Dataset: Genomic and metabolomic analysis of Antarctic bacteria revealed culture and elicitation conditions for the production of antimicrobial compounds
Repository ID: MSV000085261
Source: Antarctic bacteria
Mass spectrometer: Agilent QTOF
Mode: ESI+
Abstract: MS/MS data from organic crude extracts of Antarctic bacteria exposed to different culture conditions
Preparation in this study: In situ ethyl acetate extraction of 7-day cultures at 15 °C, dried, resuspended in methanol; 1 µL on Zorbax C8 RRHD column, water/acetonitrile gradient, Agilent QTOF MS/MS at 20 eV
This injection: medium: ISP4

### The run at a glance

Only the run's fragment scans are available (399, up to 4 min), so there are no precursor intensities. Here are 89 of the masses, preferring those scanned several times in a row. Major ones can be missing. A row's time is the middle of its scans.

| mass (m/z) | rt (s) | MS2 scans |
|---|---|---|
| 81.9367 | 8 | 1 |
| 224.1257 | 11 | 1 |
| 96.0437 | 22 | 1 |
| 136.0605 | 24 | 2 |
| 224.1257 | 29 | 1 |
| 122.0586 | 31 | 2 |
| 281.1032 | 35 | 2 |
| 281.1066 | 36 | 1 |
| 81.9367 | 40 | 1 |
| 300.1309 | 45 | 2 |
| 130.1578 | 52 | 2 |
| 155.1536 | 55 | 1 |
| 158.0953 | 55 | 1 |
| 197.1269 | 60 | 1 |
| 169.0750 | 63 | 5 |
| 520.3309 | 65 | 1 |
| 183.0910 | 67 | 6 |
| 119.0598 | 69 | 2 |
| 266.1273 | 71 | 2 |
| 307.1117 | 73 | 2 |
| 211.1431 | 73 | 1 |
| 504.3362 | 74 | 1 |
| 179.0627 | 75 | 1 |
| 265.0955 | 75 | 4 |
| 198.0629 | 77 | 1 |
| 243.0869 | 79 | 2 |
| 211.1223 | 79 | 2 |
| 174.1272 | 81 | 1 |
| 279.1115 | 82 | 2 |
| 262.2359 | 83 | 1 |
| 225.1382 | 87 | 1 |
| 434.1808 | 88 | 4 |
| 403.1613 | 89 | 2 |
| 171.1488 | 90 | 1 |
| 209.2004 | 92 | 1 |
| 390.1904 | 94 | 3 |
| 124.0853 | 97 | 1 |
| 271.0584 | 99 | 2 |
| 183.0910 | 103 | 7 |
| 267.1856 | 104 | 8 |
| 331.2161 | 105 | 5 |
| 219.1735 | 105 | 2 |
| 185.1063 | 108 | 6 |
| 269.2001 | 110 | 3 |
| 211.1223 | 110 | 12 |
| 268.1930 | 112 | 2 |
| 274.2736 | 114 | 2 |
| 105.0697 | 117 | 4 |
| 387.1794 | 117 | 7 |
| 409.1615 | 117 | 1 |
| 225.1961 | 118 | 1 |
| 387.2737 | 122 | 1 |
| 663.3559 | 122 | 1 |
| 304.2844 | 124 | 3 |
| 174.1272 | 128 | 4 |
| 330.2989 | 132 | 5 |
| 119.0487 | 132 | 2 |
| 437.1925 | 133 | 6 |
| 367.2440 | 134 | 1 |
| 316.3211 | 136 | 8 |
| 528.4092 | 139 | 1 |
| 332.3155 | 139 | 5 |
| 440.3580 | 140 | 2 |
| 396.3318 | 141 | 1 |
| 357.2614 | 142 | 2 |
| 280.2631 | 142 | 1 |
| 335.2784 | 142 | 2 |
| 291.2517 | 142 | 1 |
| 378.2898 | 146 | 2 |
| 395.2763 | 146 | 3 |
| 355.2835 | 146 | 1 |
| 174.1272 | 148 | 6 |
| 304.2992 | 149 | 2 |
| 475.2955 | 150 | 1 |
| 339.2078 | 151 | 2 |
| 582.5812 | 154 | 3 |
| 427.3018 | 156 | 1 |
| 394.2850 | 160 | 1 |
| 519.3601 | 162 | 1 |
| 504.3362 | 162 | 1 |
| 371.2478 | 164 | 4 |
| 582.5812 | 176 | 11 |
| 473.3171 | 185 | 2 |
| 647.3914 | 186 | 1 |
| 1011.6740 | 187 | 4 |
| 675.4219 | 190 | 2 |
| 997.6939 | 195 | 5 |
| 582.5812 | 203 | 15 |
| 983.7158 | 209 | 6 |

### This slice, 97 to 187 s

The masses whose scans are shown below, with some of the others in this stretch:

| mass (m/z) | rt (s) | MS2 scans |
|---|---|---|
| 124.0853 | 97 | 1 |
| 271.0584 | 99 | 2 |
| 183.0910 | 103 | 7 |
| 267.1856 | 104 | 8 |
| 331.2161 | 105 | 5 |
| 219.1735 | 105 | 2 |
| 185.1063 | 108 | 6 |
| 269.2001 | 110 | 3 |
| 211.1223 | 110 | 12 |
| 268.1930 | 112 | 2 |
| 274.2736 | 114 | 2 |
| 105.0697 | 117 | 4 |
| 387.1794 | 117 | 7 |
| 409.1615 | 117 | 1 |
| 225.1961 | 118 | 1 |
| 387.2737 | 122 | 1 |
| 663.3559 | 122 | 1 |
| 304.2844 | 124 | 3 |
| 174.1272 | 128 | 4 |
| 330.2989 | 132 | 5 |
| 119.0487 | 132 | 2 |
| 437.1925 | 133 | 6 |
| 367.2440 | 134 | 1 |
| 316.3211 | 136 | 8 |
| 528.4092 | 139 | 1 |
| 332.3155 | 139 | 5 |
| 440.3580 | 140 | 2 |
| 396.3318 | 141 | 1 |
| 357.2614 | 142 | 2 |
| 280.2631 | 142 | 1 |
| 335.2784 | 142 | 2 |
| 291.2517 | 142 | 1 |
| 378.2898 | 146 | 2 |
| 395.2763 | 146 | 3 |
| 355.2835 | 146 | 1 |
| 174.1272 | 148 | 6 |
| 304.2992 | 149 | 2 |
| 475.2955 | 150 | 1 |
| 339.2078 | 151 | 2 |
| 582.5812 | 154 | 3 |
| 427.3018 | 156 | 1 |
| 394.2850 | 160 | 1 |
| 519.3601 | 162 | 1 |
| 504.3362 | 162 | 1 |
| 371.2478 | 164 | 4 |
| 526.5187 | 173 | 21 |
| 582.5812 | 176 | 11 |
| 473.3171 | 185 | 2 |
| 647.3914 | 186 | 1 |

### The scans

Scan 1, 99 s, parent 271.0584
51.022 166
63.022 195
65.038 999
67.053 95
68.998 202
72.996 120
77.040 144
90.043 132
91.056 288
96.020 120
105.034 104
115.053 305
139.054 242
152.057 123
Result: Ion formula C15H11O5+; adduct and structure open.
Peak formulas, by exact mass: m/z 139.054 C11H7+ (loss of C4H4O5); m/z 115.053 C9H7+ (loss of C6H4O5); m/z 105.034 C7H5O+ (loss of C8H6O4); m/z 68.998 C3HO2+; m/z 65.038 C5H5+; m/z 63.022 C5H3+; m/z 51.022 C4H3+

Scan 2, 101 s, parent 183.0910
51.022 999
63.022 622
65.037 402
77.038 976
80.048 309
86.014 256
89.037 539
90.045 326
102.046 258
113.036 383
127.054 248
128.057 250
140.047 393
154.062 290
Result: C12H11N2+; most likely C12H10N2 as [M+H]+. No structure assigned.
Peak formulas, by exact mass: m/z 127.054 C10H7+ (loss of C2H4N2); m/z 89.037 C7H5+ (loss of C5H6N2); m/z 80.048 C5H6N+ (loss of C7H5N); m/z 77.038 C6H5+ (loss of C6H6N2); m/z 65.037 C5H5+ (loss of C7H6N2); m/z 63.022 C5H3+ (loss of C7H8N2); m/z 51.022 C4H3+ (loss of C8H8N2)
Candidates for C12H10N2 [M+H]+, with the chance of each: 0.07 5,10-dihydrophenazine, c1ccc2c(c1)Nc1ccccc1N2; 0.05 9H-carbazol-3-amine, Nc1ccc2[nH]c3ccccc3c2c1; 0.88 not listed

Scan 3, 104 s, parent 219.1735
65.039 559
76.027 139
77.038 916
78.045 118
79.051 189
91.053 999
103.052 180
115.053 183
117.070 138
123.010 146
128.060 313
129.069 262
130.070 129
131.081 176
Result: Ion formula C15H23O+; adduct and structure open.
Peak formulas, by exact mass: m/z 117.070 C9H9+ (loss of C6H14O); m/z 115.053 C9H7+; m/z 103.052 C8H7+ (loss of C7H16O); m/z 91.053 C7H7+ (loss of C8H16O); m/z 77.038 C6H5+ (loss of C9H18O); m/z 65.039 C5H5+ (loss of C10H18O)

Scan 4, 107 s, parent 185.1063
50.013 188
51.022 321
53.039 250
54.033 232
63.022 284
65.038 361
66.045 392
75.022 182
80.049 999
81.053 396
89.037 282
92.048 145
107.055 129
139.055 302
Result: C12H13N2+; most likely C12H12N2 as [M+H]+. No structure assigned.
Peak formulas, by exact mass: m/z 139.055 C11H7+ (loss of CH6N2); m/z 92.048 C6H6N+ (loss of C6H7N); m/z 89.037 C7H5+ (loss of C5H8N2); m/z 80.049 C5H6N+ (loss of C7H7N); m/z 65.038 C5H5+ (loss of C7H8N2); m/z 63.022 C5H3+ (loss of C7H10N2); m/z 54.033 C3H4N+ (loss of C9H9N); m/z 53.039 C4H5+ (loss of C8H8N2); m/z 51.022 C4H3+ (loss of C8H10N2)
Candidates for C12H12N2 [M+H]+, with the chance of each: 0.32 N-Phenyl-1,4-benzenediamine, Nc1ccc(Nc2ccccc2)cc1; 0.10 phenyl-(phenylazaniumyl)azanide, c1ccc([N-][NH2+]c2ccccc2)cc1; 0.58 not listed

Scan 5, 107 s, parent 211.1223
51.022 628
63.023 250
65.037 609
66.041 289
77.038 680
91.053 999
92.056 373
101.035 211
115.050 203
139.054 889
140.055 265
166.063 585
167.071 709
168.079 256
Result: C14H15N2+; most likely C14H14N2 as [M+H]+. No structure assigned.
Peak formulas, by exact mass: m/z 168.079 C12H10N+ (loss of C2H5N); m/z 139.054 C11H7+ (loss of C3H8N2); m/z 91.053 C7H7+ (loss of C7H8N2); m/z 77.038 C6H5+ (loss of C8H10N2); m/z 65.037 C5H5+ (loss of C9H10N2); m/z 63.023 C5H3+ (loss of C9H12N2); m/z 51.022 C4H3+ (loss of C10H12N2)
Candidates for C14H14N2 [M+H]+, with the chance of each: 0.07 N,N-diphenylaziridin-1-amine, c1ccc(N(c2ccccc2)N2CC2)cc1; 0.05 2-ethenyl-1,1-diphenylhydrazine, C=CNN(c1ccccc1)c1ccccc1; 0.88 not listed

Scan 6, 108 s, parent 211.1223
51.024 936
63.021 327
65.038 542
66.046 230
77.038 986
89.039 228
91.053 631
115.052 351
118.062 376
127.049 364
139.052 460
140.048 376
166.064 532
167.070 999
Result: C14H15N2+; most likely C14H14N2 as [M+H]+. No structure assigned.
Peak formulas, by exact mass: m/z 166.064 C12H8N+ (loss of C2H7N); m/z 140.048 C10H6N+ (loss of C4H9N); m/z 139.052 C11H7+ (loss of C3H8N2); m/z 91.053 C7H7+ (loss of C7H8N2); m/z 89.039 C7H5+ (loss of C7H10N2); m/z 77.038 C6H5+ (loss of C8H10N2); m/z 65.038 C5H5+ (loss of C9H10N2); m/z 63.021 C5H3+ (loss of C9H12N2); m/z 51.024 C4H3+ (loss of C10H12N2)
Candidates for C14H14N2 [M+H]+, with the chance of each: 0.07 N,N-diphenylaziridin-1-amine, c1ccc(N(c2ccccc2)N2CC2)cc1; 0.05 2-ethenyl-1,1-diphenylhydrazine, C=CNN(c1ccccc1)c1ccccc1; 0.88 not listed

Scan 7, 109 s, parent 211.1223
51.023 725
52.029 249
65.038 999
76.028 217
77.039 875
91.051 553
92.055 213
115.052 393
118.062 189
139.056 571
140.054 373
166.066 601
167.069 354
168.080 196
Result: C14H15N2+; most likely C14H14N2 as [M+H]+. No structure assigned.
Peak formulas, by exact mass: m/z 168.080 C12H10N+ (loss of C2H5N); m/z 166.066 C12H8N+ (loss of C2H7N); m/z 115.052 C9H7+ (loss of C5H8N2); m/z 77.039 C6H5+ (loss of C8H10N2); m/z 65.038 C5H5+ (loss of C9H10N2); m/z 51.023 C4H3+ (loss of C10H12N2)
Candidates for C14H14N2 [M+H]+, with the chance of each: 0.07 N,N-diphenylaziridin-1-amine, c1ccc(N(c2ccccc2)N2CC2)cc1; 0.05 2-ethenyl-1,1-diphenylhydrazine, C=CNN(c1ccccc1)c1ccccc1; 0.88 not listed

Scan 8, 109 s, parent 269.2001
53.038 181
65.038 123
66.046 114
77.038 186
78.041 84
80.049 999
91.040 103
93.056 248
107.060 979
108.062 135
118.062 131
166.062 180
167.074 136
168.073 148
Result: [M+H]+ of C18H24N2, probably 6PPD, CC(C)CC(C)Nc1ccc(Nc2ccccc2)cc1.
Peak formulas, by exact mass: m/z 107.060 C6H7N2+ (loss of C12H18); m/z 80.049 C5H6N+ (loss of C13H19N); m/z 77.038 C6H5+ phenyl; m/z 65.038 C5H5+; m/z 53.038 C4H5+
Candidates for C18H24N2 [M+H]+, with the chance of each: 0.88 6PPD, CC(C)CC(C)Nc1ccc(Nc2ccccc2)cc1; 0.04 4-N-hexan-2-yl-1-N-phenylbenzene-1,4-diamine, CCCCC(C)Nc1ccc(Nc2ccccc2)cc1; 0.08 not listed

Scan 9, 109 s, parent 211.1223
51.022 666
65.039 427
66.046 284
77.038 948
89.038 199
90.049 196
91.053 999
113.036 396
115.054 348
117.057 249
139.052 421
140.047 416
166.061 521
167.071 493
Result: C14H15N2+; most likely C14H14N2 as [M+H]+. No structure assigned.
Peak formulas, by exact mass: m/z 115.054 C9H7+ (loss of C5H8N2); m/z 91.053 C7H7+ (loss of C7H8N2); m/z 89.038 C7H5+ (loss of C7H10N2); m/z 77.038 C6H5+ (loss of C8H10N2); m/z 65.039 C5H5+ (loss of C9H10N2); m/z 51.022 C4H3+ (loss of C10H12N2)
Candidates for C14H14N2 [M+H]+, with the chance of each: 0.07 N,N-diphenylaziridin-1-amine, c1ccc(N(c2ccccc2)N2CC2)cc1; 0.05 2-ethenyl-1,1-diphenylhydrazine, C=CNN(c1ccccc1)c1ccccc1; 0.88 not listed

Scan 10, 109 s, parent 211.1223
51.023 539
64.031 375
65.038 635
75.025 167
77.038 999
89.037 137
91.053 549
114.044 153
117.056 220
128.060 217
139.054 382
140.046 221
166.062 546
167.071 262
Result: C14H15N2+; most likely C14H14N2 as [M+H]+. No structure assigned.
Peak formulas, by exact mass: m/z 139.054 C11H7+ (loss of C3H8N2); m/z 91.053 C7H7+ (loss of C7H8N2); m/z 89.037 C7H5+ (loss of C7H10N2); m/z 77.038 C6H5+ (loss of C8H10N2); m/z 65.038 C5H5+ (loss of C9H10N2); m/z 51.023 C4H3+ (loss of C10H12N2)
Candidates for C14H14N2 [M+H]+, with the chance of each: 0.07 N,N-diphenylaziridin-1-amine, c1ccc(N(c2ccccc2)N2CC2)cc1; 0.05 2-ethenyl-1,1-diphenylhydrazine, C=CNN(c1ccccc1)c1ccccc1; 0.88 not listed

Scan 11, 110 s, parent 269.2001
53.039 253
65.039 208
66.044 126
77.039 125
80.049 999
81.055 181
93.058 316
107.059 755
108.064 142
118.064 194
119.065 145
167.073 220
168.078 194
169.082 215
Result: C18H25N2+; most likely C18H24N2 as [M+H]+. No structure assigned. This scan alone may not settle the call.
Peak formulas, by exact mass: m/z 118.064 C8H8N+ (loss of C10H17N); m/z 107.059 C6H7N2+ (loss of C12H18); m/z 80.049 C5H6N+ (loss of C13H19N); m/z 77.039 C6H5+ (loss of C12H20N2); m/z 65.039 C5H5+; m/z 53.039 C4H5+
Candidates for C18H24N2 [M+H]+, with the chance of each: 0.22 6PPD, CC(C)CC(C)Nc1ccc(Nc2ccccc2)cc1; 0.11 4-N-hexan-2-yl-1-N-phenylbenzene-1,4-diamine, CCCCC(C)Nc1ccc(Nc2ccccc2)cc1; 0.67 not listed

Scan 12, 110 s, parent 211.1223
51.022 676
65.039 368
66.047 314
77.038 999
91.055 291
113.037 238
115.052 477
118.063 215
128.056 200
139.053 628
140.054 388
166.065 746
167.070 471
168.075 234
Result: C14H15N2+; most likely C14H14N2 as [M+H]+. No structure assigned.
Peak formulas, by exact mass: m/z 166.065 C12H8N+ (loss of C2H7N); m/z 139.053 C11H7+ (loss of C3H8N2); m/z 118.063 C8H8N+ (loss of C6H7N); m/z 113.037 C9H5+ (loss of C5H10N2); m/z 91.055 C7H7+ (loss of C7H8N2); m/z 77.038 C6H5+ (loss of C8H10N2); m/z 65.039 C5H5+ (loss of C9H10N2); m/z 51.022 C4H3+ (loss of C10H12N2)
Candidates for C14H14N2 [M+H]+, with the chance of each: 0.07 N,N-diphenylaziridin-1-amine, c1ccc(N(c2ccccc2)N2CC2)cc1; 0.05 2-ethenyl-1,1-diphenylhydrazine, C=CNN(c1ccccc1)c1ccccc1; 0.88 not listed

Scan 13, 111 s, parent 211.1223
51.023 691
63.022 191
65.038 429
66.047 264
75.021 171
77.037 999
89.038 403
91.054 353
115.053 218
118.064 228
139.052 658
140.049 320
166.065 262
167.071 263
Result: C14H15N2+; most likely C14H14N2 as [M+H]+. No structure assigned.
Peak formulas, by exact mass: m/z 166.065 C12H8N+ (loss of C2H7N); m/z 140.049 C10H6N+ (loss of C4H9N); m/z 118.064 C8H8N+ (loss of C6H7N); m/z 115.053 C9H7+ (loss of C5H8N2); m/z 91.054 C7H7+ (loss of C7H8N2); m/z 89.038 C7H5+ (loss of C7H10N2); m/z 77.037 C6H5+ (loss of C8H10N2); m/z 65.038 C5H5+ (loss of C9H10N2); m/z 63.022 C5H3+ (loss of C9H12N2); m/z 51.023 C4H3+ (loss of C10H12N2)
Candidates for C14H14N2 [M+H]+, with the chance of each: 0.07 N,N-diphenylaziridin-1-amine, c1ccc(N(c2ccccc2)N2CC2)cc1; 0.05 2-ethenyl-1,1-diphenylhydrazine, C=CNN(c1ccccc1)c1ccccc1; 0.88 not listed

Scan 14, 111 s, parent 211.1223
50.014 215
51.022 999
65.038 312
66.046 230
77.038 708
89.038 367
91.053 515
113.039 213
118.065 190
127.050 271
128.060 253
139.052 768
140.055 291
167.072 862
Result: C14H15N2+; most likely C14H14N2 as [M+H]+. No structure assigned.
Peak formulas, by exact mass: m/z 118.065 C8H8N+ (loss of C6H7N); m/z 113.039 C9H5+ (loss of C5H10N2); m/z 91.053 C7H7+ (loss of C7H8N2); m/z 89.038 C7H5+ (loss of C7H10N2); m/z 77.038 C6H5+ (loss of C8H10N2); m/z 65.038 C5H5+ (loss of C9H10N2); m/z 51.022 C4H3+ (loss of C10H12N2)
Candidates for C14H14N2 [M+H]+, with the chance of each: 0.07 N,N-diphenylaziridin-1-amine, c1ccc(N(c2ccccc2)N2CC2)cc1; 0.05 2-ethenyl-1,1-diphenylhydrazine, C=CNN(c1ccccc1)c1ccccc1; 0.88 not listed

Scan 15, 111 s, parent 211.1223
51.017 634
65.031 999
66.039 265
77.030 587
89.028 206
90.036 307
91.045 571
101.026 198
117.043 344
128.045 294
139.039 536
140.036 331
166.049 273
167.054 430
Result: Tentative composition C14H15N2+. This scan alone may not settle the call. Much of the strong signal is not assigned to this ion.

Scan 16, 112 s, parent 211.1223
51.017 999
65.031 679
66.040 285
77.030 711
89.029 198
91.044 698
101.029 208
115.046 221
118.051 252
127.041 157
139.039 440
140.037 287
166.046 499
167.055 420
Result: Tentative composition C14H15N2+. This scan alone may not settle the call. Much of the strong signal is not assigned to this ion.

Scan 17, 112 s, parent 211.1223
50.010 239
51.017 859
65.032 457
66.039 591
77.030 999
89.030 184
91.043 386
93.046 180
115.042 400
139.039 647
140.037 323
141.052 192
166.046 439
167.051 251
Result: Tentative composition C14H15N2+. This scan alone may not settle the call. Much of the strong signal is not assigned to this ion.

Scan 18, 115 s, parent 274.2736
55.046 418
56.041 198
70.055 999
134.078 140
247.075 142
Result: Tentative composition C16H36NO2+. Much of the strong signal is not assigned to this ion.

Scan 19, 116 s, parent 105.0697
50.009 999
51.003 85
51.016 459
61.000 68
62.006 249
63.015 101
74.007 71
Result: Ion formula C8H9+; adduct and structure open. Much of the strong signal is not assigned to this ion.

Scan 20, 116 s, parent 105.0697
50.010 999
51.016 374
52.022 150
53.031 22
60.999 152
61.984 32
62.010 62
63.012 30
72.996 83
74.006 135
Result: Ion formula C8H9+; adduct and structure open. Much of the strong signal is not assigned to this ion.

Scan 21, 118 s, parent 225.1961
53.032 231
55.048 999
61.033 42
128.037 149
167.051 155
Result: Ion formula C13H25N2O+; adduct and structure open. This scan alone may not settle the call. Much of the strong signal is not assigned to this ion.

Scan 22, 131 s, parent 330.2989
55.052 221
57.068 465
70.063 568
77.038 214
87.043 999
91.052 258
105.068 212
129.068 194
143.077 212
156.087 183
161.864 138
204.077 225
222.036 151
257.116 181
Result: Tentative composition C19H40NO3+. Much of the strong signal is not assigned to this ion.

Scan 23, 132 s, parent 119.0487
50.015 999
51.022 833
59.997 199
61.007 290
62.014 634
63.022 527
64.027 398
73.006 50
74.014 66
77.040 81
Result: Ion formula C8H7O+; adduct and structure open.
Peak formulas, by exact mass: m/z 63.022 C5H3+ (loss of C3H4O); m/z 51.022 C4H3+ (loss of C4H4O)

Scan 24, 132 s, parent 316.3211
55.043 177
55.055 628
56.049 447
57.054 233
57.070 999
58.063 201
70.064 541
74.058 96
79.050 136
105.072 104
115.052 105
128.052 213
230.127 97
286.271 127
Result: Ion formula C19H42NO2+; adduct and structure open.
Peak formulas, by exact mass: m/z 286.271 C17H36NO2+ (loss of C2H6); m/z 70.064 C4H8N+; m/z 57.070 C4H9+; m/z 56.049 C3H6N+; m/z 55.055 C4H7+
Candidates for C19H41NO2 [M+H]+, with the chance of each: 0.25 2-[2-hydroxyethyl(pentadecyl)amino]ethanol, CCCCCCCCCCCCCCCN(CCO)CCO; 0.75 not listed

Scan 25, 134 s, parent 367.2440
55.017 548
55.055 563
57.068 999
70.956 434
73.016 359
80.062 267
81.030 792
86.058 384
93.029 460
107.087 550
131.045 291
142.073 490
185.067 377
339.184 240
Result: Low-mass fragments fit 57.068 C4H9+, 55.055 C4H7+, 55.017 C3H3O+.

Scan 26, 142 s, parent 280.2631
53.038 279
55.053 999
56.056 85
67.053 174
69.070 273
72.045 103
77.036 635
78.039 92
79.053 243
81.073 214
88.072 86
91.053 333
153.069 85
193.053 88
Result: C18H34NO+; most likely C18H33NO as [M+H]+. No structure assigned.
Peak formulas, by exact mass: m/z 91.053 C7H7+; m/z 79.053 C6H7+; m/z 72.045 C3H6NO+; m/z 69.070 C5H9+; m/z 67.053 C5H7+; m/z 55.053 C4H7+; m/z 53.038 C4H5+

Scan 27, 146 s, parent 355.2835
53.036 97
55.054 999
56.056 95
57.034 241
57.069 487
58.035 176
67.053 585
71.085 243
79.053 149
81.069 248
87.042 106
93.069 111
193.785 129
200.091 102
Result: Ion formula C21H39O4+; adduct and structure open.
Peak formulas, by exact mass: m/z 93.069 C7H9+; m/z 87.042 C4H7O2+; m/z 81.069 C6H9+; m/z 79.053 C6H7+; m/z 71.085 C5H11+; m/z 67.053 C5H7+; m/z 57.069 C4H9+; m/z 57.034 C3H5O+; m/z 55.054 C4H7+

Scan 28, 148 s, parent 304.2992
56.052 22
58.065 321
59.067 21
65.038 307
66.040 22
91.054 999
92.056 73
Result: Benzododecinium, CCCCCCCCCCCC[N+](C)(C)Cc1ccccc1 or a close isomer (C21H38N, [M]+). Class: Benzene and substituted derivatives.
Peak formulas, by exact mass: m/z 91.054 C7H7+; m/z 65.038 C5H5+; m/z 58.065 C3H8N+

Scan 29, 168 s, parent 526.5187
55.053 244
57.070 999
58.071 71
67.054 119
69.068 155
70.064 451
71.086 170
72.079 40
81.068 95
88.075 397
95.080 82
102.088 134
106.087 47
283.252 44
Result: Ion formula C33H68NO3+; adduct and structure open.
Peak formulas, by exact mass: m/z 71.086 C5H11+; m/z 67.054 C5H7+; m/z 57.070 C4H9+; m/z 55.053 C4H7+

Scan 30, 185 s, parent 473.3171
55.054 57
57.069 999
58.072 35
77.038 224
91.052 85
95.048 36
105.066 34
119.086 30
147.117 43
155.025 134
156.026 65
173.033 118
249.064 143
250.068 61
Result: Ion formula C29H46O3P+; adduct and structure open.
Peak formulas, by exact mass: m/z 249.064 C13H14O3P+; m/z 147.117 C11H15+; m/z 77.038 C6H5+; m/z 57.069 C4H9+; m/z 55.054 C4H7+

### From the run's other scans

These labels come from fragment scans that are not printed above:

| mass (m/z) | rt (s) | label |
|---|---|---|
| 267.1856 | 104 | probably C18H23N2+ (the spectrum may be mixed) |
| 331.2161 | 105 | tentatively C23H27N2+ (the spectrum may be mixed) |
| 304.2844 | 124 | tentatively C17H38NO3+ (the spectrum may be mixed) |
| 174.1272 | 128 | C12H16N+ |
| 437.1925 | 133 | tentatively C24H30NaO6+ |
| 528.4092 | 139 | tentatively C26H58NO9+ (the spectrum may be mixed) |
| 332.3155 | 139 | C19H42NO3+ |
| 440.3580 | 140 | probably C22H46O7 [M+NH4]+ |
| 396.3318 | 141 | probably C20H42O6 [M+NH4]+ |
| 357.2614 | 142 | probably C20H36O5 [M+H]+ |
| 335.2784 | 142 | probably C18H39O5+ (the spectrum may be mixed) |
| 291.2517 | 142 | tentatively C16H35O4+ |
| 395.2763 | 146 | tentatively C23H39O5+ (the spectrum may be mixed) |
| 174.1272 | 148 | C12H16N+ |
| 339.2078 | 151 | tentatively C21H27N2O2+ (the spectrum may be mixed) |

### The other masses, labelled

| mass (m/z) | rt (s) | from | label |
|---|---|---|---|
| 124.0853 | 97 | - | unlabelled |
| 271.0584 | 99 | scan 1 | C15H11O5+ |
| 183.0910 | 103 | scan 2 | probably C12H10N2 [M+H]+ |
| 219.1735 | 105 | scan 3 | C15H23O+ |
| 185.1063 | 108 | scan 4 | probably C12H12N2 [M+H]+ |
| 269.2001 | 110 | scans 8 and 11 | likely 6PPD, C18H24N2 [M+H]+, usually a lab contaminant |
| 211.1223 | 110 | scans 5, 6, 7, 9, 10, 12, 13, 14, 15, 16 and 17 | probably C14H14N2 [M+H]+ |
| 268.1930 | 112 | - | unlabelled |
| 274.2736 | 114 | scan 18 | tentatively C16H36NO2+ (the spectrum may be mixed) |
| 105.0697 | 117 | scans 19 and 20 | probably C8H9+ (the spectrum may be mixed) |
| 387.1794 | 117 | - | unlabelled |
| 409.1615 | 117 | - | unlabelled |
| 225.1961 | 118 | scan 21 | probably C13H25N2O+ (the spectrum may be mixed) |
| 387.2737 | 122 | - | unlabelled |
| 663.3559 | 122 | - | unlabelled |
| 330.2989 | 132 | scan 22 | tentatively C19H40NO3+ (the spectrum may be mixed) |
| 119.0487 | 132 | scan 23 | C8H7O+ |
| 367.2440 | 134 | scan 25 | unlabelled |
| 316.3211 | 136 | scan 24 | C19H42NO2+ |
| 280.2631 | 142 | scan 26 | probably C18H33NO [M+H]+ |
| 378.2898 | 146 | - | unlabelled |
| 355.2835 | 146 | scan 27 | C21H39O4+ |
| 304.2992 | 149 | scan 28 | Benzododecinium or an isomer, C21H38N [M]+, usually a lab contaminant |
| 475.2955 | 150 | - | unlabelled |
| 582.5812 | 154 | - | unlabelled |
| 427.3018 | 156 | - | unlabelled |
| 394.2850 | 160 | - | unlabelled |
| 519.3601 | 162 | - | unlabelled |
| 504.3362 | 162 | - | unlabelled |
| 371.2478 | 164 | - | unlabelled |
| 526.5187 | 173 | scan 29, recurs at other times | C33H68NO3+ (perhaps background, or a peak's tail) |
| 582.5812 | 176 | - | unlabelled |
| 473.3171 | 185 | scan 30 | C29H46O3P+ |
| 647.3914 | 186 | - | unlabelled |